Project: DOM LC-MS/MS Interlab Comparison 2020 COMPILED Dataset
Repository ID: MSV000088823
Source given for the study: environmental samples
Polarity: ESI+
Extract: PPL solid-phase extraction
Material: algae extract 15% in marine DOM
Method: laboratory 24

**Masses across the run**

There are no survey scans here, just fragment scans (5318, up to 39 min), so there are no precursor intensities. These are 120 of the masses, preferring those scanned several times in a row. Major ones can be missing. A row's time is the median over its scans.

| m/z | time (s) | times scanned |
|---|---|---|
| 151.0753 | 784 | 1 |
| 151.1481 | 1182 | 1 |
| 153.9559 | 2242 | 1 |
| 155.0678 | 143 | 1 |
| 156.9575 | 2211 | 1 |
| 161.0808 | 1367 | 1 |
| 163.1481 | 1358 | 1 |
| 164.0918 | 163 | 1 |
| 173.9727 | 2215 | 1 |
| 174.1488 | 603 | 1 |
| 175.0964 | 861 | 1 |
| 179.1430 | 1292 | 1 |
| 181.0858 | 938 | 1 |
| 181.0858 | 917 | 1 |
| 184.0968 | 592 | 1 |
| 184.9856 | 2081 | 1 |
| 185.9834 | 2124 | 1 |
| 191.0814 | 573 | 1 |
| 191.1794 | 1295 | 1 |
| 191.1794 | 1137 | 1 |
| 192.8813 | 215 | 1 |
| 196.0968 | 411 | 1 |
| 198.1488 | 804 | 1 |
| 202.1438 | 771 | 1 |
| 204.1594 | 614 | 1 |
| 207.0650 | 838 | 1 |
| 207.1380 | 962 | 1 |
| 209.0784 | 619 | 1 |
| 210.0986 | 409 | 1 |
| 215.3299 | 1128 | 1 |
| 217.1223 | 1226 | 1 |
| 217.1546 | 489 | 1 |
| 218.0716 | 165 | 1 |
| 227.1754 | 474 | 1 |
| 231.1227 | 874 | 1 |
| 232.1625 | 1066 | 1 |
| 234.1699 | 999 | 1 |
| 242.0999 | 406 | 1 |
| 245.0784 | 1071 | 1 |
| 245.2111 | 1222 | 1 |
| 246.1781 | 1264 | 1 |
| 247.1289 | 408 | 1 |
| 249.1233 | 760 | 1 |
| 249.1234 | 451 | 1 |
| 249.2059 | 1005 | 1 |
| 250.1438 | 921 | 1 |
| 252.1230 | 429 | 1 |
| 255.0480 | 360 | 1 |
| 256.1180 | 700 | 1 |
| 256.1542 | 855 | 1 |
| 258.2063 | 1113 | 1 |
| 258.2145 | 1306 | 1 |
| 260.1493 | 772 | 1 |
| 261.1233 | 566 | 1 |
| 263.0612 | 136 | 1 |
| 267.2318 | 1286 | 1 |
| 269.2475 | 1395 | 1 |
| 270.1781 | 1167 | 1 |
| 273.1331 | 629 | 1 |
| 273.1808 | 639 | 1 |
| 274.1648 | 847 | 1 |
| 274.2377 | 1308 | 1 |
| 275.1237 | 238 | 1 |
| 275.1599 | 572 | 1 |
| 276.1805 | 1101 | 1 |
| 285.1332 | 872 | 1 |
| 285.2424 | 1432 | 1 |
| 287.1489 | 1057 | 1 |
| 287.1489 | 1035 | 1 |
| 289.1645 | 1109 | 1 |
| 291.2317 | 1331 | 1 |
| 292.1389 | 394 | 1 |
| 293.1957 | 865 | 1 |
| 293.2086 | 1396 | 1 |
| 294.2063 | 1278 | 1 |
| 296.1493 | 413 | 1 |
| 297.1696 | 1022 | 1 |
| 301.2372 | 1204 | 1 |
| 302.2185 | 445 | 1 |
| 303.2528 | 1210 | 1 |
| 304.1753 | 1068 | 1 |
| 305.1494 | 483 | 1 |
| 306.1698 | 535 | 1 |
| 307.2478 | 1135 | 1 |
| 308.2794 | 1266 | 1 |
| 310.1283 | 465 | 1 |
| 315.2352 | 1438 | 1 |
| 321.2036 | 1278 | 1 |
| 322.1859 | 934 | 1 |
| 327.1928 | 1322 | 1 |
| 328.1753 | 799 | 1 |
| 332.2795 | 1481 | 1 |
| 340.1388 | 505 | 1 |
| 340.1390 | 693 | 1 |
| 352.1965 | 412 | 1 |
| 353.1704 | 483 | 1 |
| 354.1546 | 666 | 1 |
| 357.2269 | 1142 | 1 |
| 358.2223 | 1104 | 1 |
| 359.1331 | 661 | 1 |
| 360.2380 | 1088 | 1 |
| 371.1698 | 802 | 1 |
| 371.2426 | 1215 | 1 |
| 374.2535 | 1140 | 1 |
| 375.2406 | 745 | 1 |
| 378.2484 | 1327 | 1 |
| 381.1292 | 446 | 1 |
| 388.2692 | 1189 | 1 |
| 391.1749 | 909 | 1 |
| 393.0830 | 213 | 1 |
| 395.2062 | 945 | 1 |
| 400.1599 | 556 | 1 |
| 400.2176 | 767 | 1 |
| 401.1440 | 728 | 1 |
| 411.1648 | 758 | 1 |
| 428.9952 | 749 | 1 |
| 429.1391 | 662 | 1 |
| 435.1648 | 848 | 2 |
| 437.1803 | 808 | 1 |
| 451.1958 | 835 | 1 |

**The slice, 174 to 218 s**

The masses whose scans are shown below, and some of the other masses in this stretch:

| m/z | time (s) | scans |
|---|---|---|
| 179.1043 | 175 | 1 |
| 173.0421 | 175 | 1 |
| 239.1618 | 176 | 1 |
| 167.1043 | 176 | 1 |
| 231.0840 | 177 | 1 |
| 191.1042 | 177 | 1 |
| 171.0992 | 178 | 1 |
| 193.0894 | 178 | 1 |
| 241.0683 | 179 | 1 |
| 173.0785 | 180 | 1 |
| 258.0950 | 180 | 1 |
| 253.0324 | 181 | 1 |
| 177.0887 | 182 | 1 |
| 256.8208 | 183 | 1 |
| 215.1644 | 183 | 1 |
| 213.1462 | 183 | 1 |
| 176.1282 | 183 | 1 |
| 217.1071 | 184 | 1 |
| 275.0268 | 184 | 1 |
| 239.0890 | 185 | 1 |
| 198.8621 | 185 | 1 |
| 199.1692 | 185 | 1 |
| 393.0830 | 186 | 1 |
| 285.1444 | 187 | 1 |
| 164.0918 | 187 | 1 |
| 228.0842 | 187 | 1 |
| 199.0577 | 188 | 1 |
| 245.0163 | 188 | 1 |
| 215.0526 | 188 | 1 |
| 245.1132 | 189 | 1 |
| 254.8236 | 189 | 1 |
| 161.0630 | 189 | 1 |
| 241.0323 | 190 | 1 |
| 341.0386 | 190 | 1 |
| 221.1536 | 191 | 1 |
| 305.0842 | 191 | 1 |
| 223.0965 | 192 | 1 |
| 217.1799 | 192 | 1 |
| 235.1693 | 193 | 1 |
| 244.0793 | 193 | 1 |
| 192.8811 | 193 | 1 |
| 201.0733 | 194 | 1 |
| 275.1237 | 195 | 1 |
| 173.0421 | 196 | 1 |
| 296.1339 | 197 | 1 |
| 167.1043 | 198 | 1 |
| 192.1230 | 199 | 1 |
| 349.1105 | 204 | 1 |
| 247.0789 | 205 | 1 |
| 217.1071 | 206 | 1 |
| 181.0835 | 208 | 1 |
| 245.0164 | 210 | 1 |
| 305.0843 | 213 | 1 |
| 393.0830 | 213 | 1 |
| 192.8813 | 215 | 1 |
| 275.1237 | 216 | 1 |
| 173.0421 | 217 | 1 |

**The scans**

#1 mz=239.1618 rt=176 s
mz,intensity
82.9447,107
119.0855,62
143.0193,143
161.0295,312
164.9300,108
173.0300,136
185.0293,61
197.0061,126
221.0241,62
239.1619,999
Tentative composition C12H24NaO3+. This ion alone may not settle the call.

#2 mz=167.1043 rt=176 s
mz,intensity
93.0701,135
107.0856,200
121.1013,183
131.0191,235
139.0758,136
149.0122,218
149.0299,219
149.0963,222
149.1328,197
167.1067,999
The ion is C10H15O2+.
Annotated peaks:
- 167.1067 = C10H15O2+ (precursor)
- 149.0963 = C10H13O+ (H2O lost)
- 139.0758 = C8H11O2+ (C2H4 lost)
- 121.1013 = C9H13+ (CH2O2 lost)
- 107.0856 = C8H11+ (C2H4O2 lost)
- 93.0701 = C7H9+ (C3H6O2 lost)

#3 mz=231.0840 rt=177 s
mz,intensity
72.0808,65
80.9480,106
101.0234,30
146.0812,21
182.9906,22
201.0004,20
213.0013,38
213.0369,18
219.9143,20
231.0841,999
Fragments with one fitting formula: 72.0808 C4H10N+.

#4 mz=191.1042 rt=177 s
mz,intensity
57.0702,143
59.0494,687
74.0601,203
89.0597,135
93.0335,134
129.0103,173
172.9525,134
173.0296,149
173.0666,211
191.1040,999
Tentative composition C10H16NaO2+.

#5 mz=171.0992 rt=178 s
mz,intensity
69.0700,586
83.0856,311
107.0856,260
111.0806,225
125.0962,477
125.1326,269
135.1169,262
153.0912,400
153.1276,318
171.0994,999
Not annotated.

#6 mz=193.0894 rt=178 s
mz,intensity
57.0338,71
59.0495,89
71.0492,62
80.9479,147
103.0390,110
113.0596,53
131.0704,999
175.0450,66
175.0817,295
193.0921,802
Tentative formulas, best first: C8H17O3S+, score 0.85. If right, neutral C8H16O3S, [M+H]+. If C8H17O3S+: fragments: 131.0704 C6H11O3+, 113.0596 C6H9O2+, 103.0390 C4H7O3+, 71.0492 C4H7O+, 59.0495 C3H7O+, 57.0338 C3H5O+.

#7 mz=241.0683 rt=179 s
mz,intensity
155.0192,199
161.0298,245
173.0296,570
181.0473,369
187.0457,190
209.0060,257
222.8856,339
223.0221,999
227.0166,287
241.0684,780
The ion is C9H14NaO6+.

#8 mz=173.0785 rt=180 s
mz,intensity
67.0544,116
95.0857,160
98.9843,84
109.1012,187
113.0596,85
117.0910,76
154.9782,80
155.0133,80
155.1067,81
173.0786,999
Tentative composition C6H14NaO4+.

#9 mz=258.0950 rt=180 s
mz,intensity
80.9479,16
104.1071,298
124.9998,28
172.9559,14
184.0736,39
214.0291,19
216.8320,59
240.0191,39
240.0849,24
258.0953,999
The ion is C9H17NNaO6+. This ion alone may not settle the call.
Annotated peaks:
- 258.0953 = C9H17NNaO6+ (precursor)
- 240.0849 = C9H15NNaO5+ (H2O lost)
- 104.1071 = C5H14NO+

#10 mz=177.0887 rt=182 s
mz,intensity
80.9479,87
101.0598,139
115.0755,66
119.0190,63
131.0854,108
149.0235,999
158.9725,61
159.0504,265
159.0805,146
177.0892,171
The ion is C9H14NaO2+. This ion alone may not settle the call.

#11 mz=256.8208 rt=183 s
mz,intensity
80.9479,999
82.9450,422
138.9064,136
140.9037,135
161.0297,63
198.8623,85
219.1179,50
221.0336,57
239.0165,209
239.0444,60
Likely inorganic or metal-containing ion.

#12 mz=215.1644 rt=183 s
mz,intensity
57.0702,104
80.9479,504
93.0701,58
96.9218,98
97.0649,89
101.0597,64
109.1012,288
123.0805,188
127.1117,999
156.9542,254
Tentative composition C12H23O3+.
Annotated peaks:
- 127.1117 = C8H15O+ (C4H8O2 lost)
- 109.1012 = C8H13+
- 101.0597 = C5H9O2+
- 97.0649 = C6H9O+
- 93.0701 = C7H9+
- 57.0702 = C4H9+

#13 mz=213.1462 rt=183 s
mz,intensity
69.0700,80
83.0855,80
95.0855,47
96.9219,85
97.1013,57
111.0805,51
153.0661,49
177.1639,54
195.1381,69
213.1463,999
Tentative composition C10H22NaO3+. This ion alone may not settle the call.
Annotated peaks:
- 213.1463 = C10H22NaO3+ (precursor)
- 111.0805 = C7H11O+
- 97.1013 = C7H13+
- 95.0855 = C7H11+
- 83.0855 = C6H11+
- 69.0700 = C5H9+

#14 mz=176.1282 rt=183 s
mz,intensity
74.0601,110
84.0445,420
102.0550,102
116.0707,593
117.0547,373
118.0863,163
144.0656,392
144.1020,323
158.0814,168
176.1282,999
Likely formula C8H17NO3 ([M+H]+, ion C8H18NO3+).
Annotated peaks:
- 176.1282 = C8H18NO3+ (precursor)
- 144.1020 = C7H14NO2+ (CH4O lost)
- 118.0863 = C5H12NO2+ (C3H6O lost)
- 117.0547 = C5H9O3+ (C3H9N lost)
- 116.0707 = C5H10NO2+ (C3H8O lost)
- 102.0550 = C4H8NO2+ (C4H10O lost)
- 84.0445 = C4H6NO+
- 74.0601 = C3H8NO+

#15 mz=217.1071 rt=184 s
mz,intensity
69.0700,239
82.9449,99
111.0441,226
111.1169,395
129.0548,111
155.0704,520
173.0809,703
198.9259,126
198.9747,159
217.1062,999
Likely formula C10H16O5 ([M+H]+, ion C10H17O5+).
Annotated peaks:
- 217.1062 = C10H17O5+ (precursor)
- 173.0809 = C8H13O4+ (C2H4O lost)
- 155.0704 = C8H11O3+ (C2H6O2 lost)
- 129.0548 = C6H9O3+ (C4H8O2 lost)
- 111.1169 = C8H15+
- 111.0441 = C6H7O2+
- 69.0700 = C5H9+
Chance of each structure:
- Lactone G (AA-DEG), O=C1CCCCC(=O)OCCOCCO1 as [M+H]+ (0.32)
- bis(2-hydroxyethyl) hexanedioate, O=C(CCCCC(=O)OCCO)OCCO as [M+H-H2O]+ (0.08)
- other (0.60)

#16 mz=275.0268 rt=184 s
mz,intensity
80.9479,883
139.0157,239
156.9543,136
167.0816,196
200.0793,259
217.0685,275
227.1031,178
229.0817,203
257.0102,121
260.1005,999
No confident match or formula.

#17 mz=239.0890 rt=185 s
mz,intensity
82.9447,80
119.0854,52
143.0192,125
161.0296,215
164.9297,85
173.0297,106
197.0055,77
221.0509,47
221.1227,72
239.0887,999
Tentative composition C10H16NaO5+. This ion alone may not settle the call.

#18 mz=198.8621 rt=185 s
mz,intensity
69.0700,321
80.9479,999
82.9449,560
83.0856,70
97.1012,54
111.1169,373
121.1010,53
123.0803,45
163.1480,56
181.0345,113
Not annotated.

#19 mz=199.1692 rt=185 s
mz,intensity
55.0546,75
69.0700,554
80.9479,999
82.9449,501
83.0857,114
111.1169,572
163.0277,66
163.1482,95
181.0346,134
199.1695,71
The ion is C12H23O2+.

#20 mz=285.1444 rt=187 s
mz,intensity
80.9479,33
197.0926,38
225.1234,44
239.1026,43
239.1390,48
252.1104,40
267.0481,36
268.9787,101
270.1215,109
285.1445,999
[M+H]+ of C13H20N2O5; best candidate, uncertain: Palythene, CC=CNC1=C(OC)C(=NCC(=O)O)CC(O)(CO)C1.
Annotated peaks:
- 285.1445 = C13H21N2O5+ (precursor)
- 270.1215 = C12H18N2O5+•
- 252.1104 = C12H16N2O4+•
- 239.1390 = C12H19N2O3+ (CH2O2 lost)
- 239.1026 = C11H15N2O4+ (C2H6O lost)
- 225.1234 = C11H17N2O3+ (C2H4O2 lost)
- 197.0926 = C9H13N2O3+ (C4H8O2 lost)
Chance of each structure for C13H20N2O5 [M+H]+:
- Palythene, CC=CNC1=C(OC)C(=NCC(=O)O)CC(O)(CO)C1 (0.55)
- other (0.45)

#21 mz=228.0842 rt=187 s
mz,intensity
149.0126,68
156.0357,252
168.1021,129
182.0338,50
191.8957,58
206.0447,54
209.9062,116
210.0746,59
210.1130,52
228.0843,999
Mass differences fit H2O to 210.0746.

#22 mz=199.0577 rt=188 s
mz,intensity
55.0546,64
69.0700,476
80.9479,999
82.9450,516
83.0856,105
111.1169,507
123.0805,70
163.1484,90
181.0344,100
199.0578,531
Tentative composition C7H12NaO5+. Some main peaks are unassigned, so the spectrum may be mixed.

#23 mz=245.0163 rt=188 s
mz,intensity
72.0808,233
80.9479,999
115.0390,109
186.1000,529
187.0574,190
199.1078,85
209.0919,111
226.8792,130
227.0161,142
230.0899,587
No confident match or formula.

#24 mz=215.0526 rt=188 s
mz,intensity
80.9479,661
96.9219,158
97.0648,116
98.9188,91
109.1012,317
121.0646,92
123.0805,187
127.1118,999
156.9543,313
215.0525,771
Tentative composition C7H12NaO6+.

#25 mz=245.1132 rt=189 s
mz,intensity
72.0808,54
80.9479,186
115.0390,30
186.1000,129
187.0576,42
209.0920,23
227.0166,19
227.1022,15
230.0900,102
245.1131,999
The ion is C10H17N2O5+. Likely class: Carboxylic acids and derivatives.
Annotated peaks:
- 245.1131 = C10H17N2O5+ (precursor)
- 230.0900 = C9H14N2O5+•
- 227.1022 = C10H15N2O4+ (H2O lost)
- 209.0920 = C10H13N2O3+ (2 H2O lost)
- 115.0390 = C5H7O3+
- 72.0808 = C4H10N+

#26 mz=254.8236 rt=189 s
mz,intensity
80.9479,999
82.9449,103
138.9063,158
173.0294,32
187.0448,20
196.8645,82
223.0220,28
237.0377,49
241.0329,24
Likely inorganic or metal-containing ion.

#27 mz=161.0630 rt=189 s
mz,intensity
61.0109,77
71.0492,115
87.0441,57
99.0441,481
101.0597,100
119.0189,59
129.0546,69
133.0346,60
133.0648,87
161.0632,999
Tentative composition C7H13O2S+. This spectrum alone may not be enough to confirm it.
Annotated peaks:
- 161.0632 = C7H13O2S+ (precursor)
- 101.0597 = C5H9O2+ (C2H4S lost)
- 99.0441 = C5H7O2+ (C2H6S lost)
- 87.0441 = C4H7O2+ (C3H6S lost)
- 71.0492 = C4H7O+ (C3H6OS lost)
- 61.0109 = C2H5S+

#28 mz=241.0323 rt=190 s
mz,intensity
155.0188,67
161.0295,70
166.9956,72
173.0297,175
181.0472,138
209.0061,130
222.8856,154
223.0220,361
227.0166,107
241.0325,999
Mass differences fit H2O to 223.0220, CH4O to 209.0061.

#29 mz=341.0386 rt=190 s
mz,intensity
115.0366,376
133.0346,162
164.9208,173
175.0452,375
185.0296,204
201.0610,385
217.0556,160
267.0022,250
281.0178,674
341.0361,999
Mass differences fit C2H4O2 to 281.0178.

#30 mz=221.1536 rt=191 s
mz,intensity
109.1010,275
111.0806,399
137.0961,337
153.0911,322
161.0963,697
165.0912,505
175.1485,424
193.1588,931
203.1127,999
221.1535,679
Likely formula C14H20O2 ([M+H]+, ion C14H21O2+).
Annotated peaks:
- 221.1535 = C14H21O2+ (precursor)
- 193.1588 = C13H21O+ (CO lost)
- 175.1485 = C13H19+ (CH2O2 lost)
- 165.0912 = C10H13O2+ (C4H8 lost)
- 161.0963 = C11H13O+ (C3H8O lost)
- 153.0911 = C9H13O2+ (C5H8 lost)
- 137.0961 = C9H13O+ (C5H8O lost)
- 111.0806 = C7H11O+
- 109.1010 = C8H13+
Chance of each structure for C14H20O2 [M+H]+:
- 2,6-Di-tert-butyl-1,4-benzoquinone, CC(C)(C)C1=CC(=O)C=C(C(C)(C)C)C1=O (0.06)
- 3,5-Di-tert-butyl-o-benzoquinone, CC(C)(C)C1=CC(=O)C(=O)C(C(C)(C)C)=C1 (0.06)
- other (0.88)

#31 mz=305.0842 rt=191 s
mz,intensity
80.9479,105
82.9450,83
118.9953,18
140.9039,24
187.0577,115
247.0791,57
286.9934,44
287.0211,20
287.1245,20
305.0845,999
Likely formula C10H18O9 ([M+Na]+, ion C10H18NaO9+).

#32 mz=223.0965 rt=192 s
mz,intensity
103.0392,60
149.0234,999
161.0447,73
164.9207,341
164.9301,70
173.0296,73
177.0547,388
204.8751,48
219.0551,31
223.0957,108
Likely Diethyl phthalate, CCOC(=O)c1ccccc1C(=O)OCC (C12H14O4, [M+H]+).
Annotated peaks:
- 223.0957 = C12H15O4+ (precursor)
- 177.0547 = C10H9O3+ (C2H6O lost)
- 149.0234 = C8H5O3+ (C4H10O lost)
- 103.0392 = C4H7O3+
Chance of each structure for C12H14O4 [M+H]+:
- Diethyl phthalate, CCOC(=O)c1ccccc1C(=O)OCC (0.77)
- other (0.23)

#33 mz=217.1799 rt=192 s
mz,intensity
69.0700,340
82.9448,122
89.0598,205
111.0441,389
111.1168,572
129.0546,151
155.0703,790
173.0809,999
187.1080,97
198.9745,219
Likely formula C12H24O3 ([M+H]+, ion C12H25O3+).

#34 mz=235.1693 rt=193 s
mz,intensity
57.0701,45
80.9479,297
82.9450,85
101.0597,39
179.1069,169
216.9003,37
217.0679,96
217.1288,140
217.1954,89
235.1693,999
Likely formula C15H22O2 ([M+H]+, ion C15H23O2+).

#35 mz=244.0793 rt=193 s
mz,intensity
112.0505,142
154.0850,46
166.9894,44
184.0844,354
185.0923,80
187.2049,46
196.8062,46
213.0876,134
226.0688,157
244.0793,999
Tentative composition C8H15NNaO6+. This ion alone may not settle the call.

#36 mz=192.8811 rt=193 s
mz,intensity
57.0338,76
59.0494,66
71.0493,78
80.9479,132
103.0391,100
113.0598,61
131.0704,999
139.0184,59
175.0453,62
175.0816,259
No confident match or formula.

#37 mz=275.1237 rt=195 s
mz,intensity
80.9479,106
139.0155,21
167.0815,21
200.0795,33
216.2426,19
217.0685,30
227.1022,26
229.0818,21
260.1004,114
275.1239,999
Likely formula C11H18N2O6 ([M+H]+, ion C11H19N2O6+). Likely class: Carboxylic acids and derivatives.
Annotated peaks:
- 275.1239 = C11H19N2O6+ (precursor)
- 260.1004 = C10H16N2O6+•
- 229.0818 = C9H13N2O5+ (C2H6O lost)
- 227.1022 = C10H15N2O4+ (CH4O2 lost)
- 200.0795 = C8H12N2O4+•
- 167.0815 = C8H11N2O2+

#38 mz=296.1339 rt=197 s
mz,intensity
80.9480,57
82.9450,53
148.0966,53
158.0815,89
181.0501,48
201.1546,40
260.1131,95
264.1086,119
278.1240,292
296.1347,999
Likely formula C11H21NO8 ([M+H]+, ion C11H22NO8+).
Annotated peaks:
- 296.1347 = C11H22NO8+ (precursor)
- 278.1240 = C11H20NO7+ (H2O lost)
- 264.1086 = C10H18NO7+ (CH4O lost)
- 260.1131 = C11H18NO6+ (2 H2O lost)
- 181.0501 = C9H9O4+
- 158.0815 = C7H12NO3+
- 148.0966 = C6H14NO3+

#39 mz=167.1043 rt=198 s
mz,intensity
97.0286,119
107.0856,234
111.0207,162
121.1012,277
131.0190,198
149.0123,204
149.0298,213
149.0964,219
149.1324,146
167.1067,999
The ion is C10H15O2+.
Annotated peaks:
- 167.1067 = C10H15O2+ (precursor)
- 149.0964 = C10H13O+ (H2O lost)
- 121.1012 = C9H13+ (CH2O2 lost)
- 107.0856 = C8H11+ (C2H4O2 lost)
- 97.0286 = C5H5O2+ (C5H10 lost)

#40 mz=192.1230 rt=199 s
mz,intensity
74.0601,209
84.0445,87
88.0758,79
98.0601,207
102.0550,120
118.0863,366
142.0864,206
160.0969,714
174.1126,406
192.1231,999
Likely formula C8H17NO4 ([M+H]+, ion C8H18NO4+).
Annotated peaks:
- 192.1231 = C8H18NO4+ (precursor)
- 174.1126 = C8H16NO3+ (H2O lost)
- 160.0969 = C7H14NO3+ (CH4O lost)
- 142.0864 = C7H12NO2+
- 118.0863 = C5H12NO2+ (C3H6O2 lost)
- 102.0550 = C4H8NO2+ (C4H10O2 lost)
- 98.0601 = C5H8NO+
- 88.0758 = C4H10NO+
- 84.0445 = C4H6NO+
- 74.0601 = C3H8NO+

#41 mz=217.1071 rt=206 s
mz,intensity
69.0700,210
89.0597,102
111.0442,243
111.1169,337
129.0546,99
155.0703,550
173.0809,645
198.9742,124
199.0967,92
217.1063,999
Likely formula C10H16O5 ([M+H]+, ion C10H17O5+).
Annotated peaks:
- 217.1063 = C10H17O5+ (precursor)
- 199.0967 = C10H15O4+ (H2O lost)
- 173.0809 = C8H13O4+ (C2H4O lost)
- 155.0703 = C8H11O3+ (C2H6O2 lost)
- 129.0546 = C6H9O3+ (C4H8O2 lost)
- 111.1169 = C8H15+
- 111.0442 = C6H7O2+
- 89.0597 = C4H9O2+
- 69.0700 = C5H9+
Chance of each structure:
- Lactone G (AA-DEG), O=C1CCCCC(=O)OCCOCCO1 as [M+H]+ (0.32)
- bis(2-hydroxyethyl) hexanedioate, O=C(CCCCC(=O)OCCO)OCCO as [M+H-H2O]+ (0.08)
- other (0.60)

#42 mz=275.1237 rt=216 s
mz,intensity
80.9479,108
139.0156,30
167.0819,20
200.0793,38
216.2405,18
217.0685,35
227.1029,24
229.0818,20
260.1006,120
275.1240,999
Likely formula C11H18N2O6 ([M+H]+, ion C11H19N2O6+). Likely class: Carboxylic acids and derivatives.
Annotated peaks:
- 275.1240 = C11H19N2O6+ (precursor)
- 260.1006 = C10H16N2O6+•
- 229.0818 = C9H13N2O5+ (C2H6O lost)
- 227.1029 = C10H15N2O4+ (CH4O2 lost)
- 200.0793 = C8H12N2O4+•
- 167.0819 = C8H11N2O2+

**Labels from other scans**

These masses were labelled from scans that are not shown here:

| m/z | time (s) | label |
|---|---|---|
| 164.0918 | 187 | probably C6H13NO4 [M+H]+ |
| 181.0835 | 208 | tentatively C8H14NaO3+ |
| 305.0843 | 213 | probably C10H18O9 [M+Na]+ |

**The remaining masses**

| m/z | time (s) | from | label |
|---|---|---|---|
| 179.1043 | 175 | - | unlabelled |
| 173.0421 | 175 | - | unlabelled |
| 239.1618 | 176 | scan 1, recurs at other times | tentatively C12H24NaO3+ (perhaps background, or a peak's tail) |
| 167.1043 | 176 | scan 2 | C10H15O2+ |
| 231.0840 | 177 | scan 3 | unlabelled |
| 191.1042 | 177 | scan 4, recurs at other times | tentatively C10H16NaO2+ (perhaps background, or a peak's tail) |
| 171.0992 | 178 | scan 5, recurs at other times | unlabelled (perhaps background, or a peak's tail) |
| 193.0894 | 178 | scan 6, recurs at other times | unlabelled (perhaps background, or a peak's tail) |
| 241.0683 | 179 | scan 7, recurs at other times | probably C9H14NaO6+ (perhaps background, or a peak's tail) |
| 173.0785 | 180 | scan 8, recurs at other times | tentatively C6H14NaO4+ (perhaps background, or a peak's tail) |
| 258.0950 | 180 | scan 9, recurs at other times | probably C9H17NNaO6+ (perhaps background, or a peak's tail) |
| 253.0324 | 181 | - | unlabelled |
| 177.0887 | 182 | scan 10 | probably C9H14NaO2+ |
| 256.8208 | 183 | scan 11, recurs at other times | probably an inorganic or metal-containing ion (perhaps background, or a peak's tail) |
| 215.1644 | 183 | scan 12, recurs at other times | tentatively C12H23O3+ (perhaps background, or a peak's tail) |
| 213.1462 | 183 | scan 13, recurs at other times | tentatively C10H22NaO3+ (perhaps background, or a peak's tail) |
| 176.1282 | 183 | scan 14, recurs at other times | probably C8H17NO3 [M+H]+ (perhaps background, or a peak's tail) |
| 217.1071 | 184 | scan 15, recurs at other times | probably C10H16O5 [M+H]+ (perhaps background, or a peak's tail) |
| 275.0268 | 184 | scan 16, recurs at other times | unlabelled (perhaps background, or a peak's tail) |
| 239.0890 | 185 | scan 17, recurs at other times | tentatively C10H16NaO5+ (perhaps background, or a peak's tail) |
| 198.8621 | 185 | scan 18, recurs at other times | unlabelled (perhaps background, or a peak's tail) |
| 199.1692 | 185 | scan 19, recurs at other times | probably C12H23O2+ (perhaps background, or a peak's tail) |
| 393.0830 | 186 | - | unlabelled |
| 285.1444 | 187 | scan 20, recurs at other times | tentatively Palythene, C13H20N2O5 [M+H]+ (perhaps background, or a peak's tail) |
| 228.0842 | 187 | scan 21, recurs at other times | unlabelled (perhaps background, or a peak's tail) |
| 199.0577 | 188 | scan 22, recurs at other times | tentatively C7H12NaO5+ (the spectrum may be mixed) (perhaps background, or a peak's tail) |
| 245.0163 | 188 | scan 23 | unlabelled |
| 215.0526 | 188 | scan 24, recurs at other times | tentatively C7H12NaO6+ (perhaps background, or a peak's tail) |
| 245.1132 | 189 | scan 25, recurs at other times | C10H17N2O5+ (perhaps background, or a peak's tail) |
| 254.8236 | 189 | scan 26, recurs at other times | probably an inorganic or metal-containing ion (perhaps background, or a peak's tail) |
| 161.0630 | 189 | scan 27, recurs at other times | tentatively C7H13O2S+ (perhaps background, or a peak's tail) |
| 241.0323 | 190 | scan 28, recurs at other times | unlabelled (perhaps background, or a peak's tail) |
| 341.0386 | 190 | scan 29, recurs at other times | unlabelled (perhaps background, or a peak's tail) |
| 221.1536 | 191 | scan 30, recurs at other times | probably C14H20O2 [M+H]+ (perhaps background, or a peak's tail) |
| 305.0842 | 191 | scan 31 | probably C10H18O9 [M+Na]+ |
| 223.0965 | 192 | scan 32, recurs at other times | likely Diethyl phthalate, C12H14O4 [M+H]+, usually a lab contaminant (perhaps background, or a peak's tail) |
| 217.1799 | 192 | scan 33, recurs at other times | probably C12H24O3 [M+H]+ (perhaps background, or a peak's tail) |
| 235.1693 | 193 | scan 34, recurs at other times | probably C15H22O2 [M+H]+ (perhaps background, or a peak's tail) |
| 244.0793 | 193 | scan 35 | tentatively C8H15NNaO6+ |
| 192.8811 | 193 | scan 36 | unlabelled |
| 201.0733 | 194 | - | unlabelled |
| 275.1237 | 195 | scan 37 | probably C11H18N2O6 [M+H]+ |
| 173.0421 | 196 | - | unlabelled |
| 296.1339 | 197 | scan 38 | probably C11H21NO8 [M+H]+ |
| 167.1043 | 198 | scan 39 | C10H15O2+ |
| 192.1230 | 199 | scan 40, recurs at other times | probably C8H17NO4 [M+H]+ (perhaps background, or a peak's tail) |
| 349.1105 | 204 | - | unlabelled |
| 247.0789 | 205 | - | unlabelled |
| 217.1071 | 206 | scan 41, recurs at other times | probably C10H16O5 [M+H]+ (perhaps background, or a peak's tail) |
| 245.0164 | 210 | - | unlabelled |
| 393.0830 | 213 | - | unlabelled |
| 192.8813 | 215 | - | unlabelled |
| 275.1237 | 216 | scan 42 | probably C11H18N2O6 [M+H]+ |
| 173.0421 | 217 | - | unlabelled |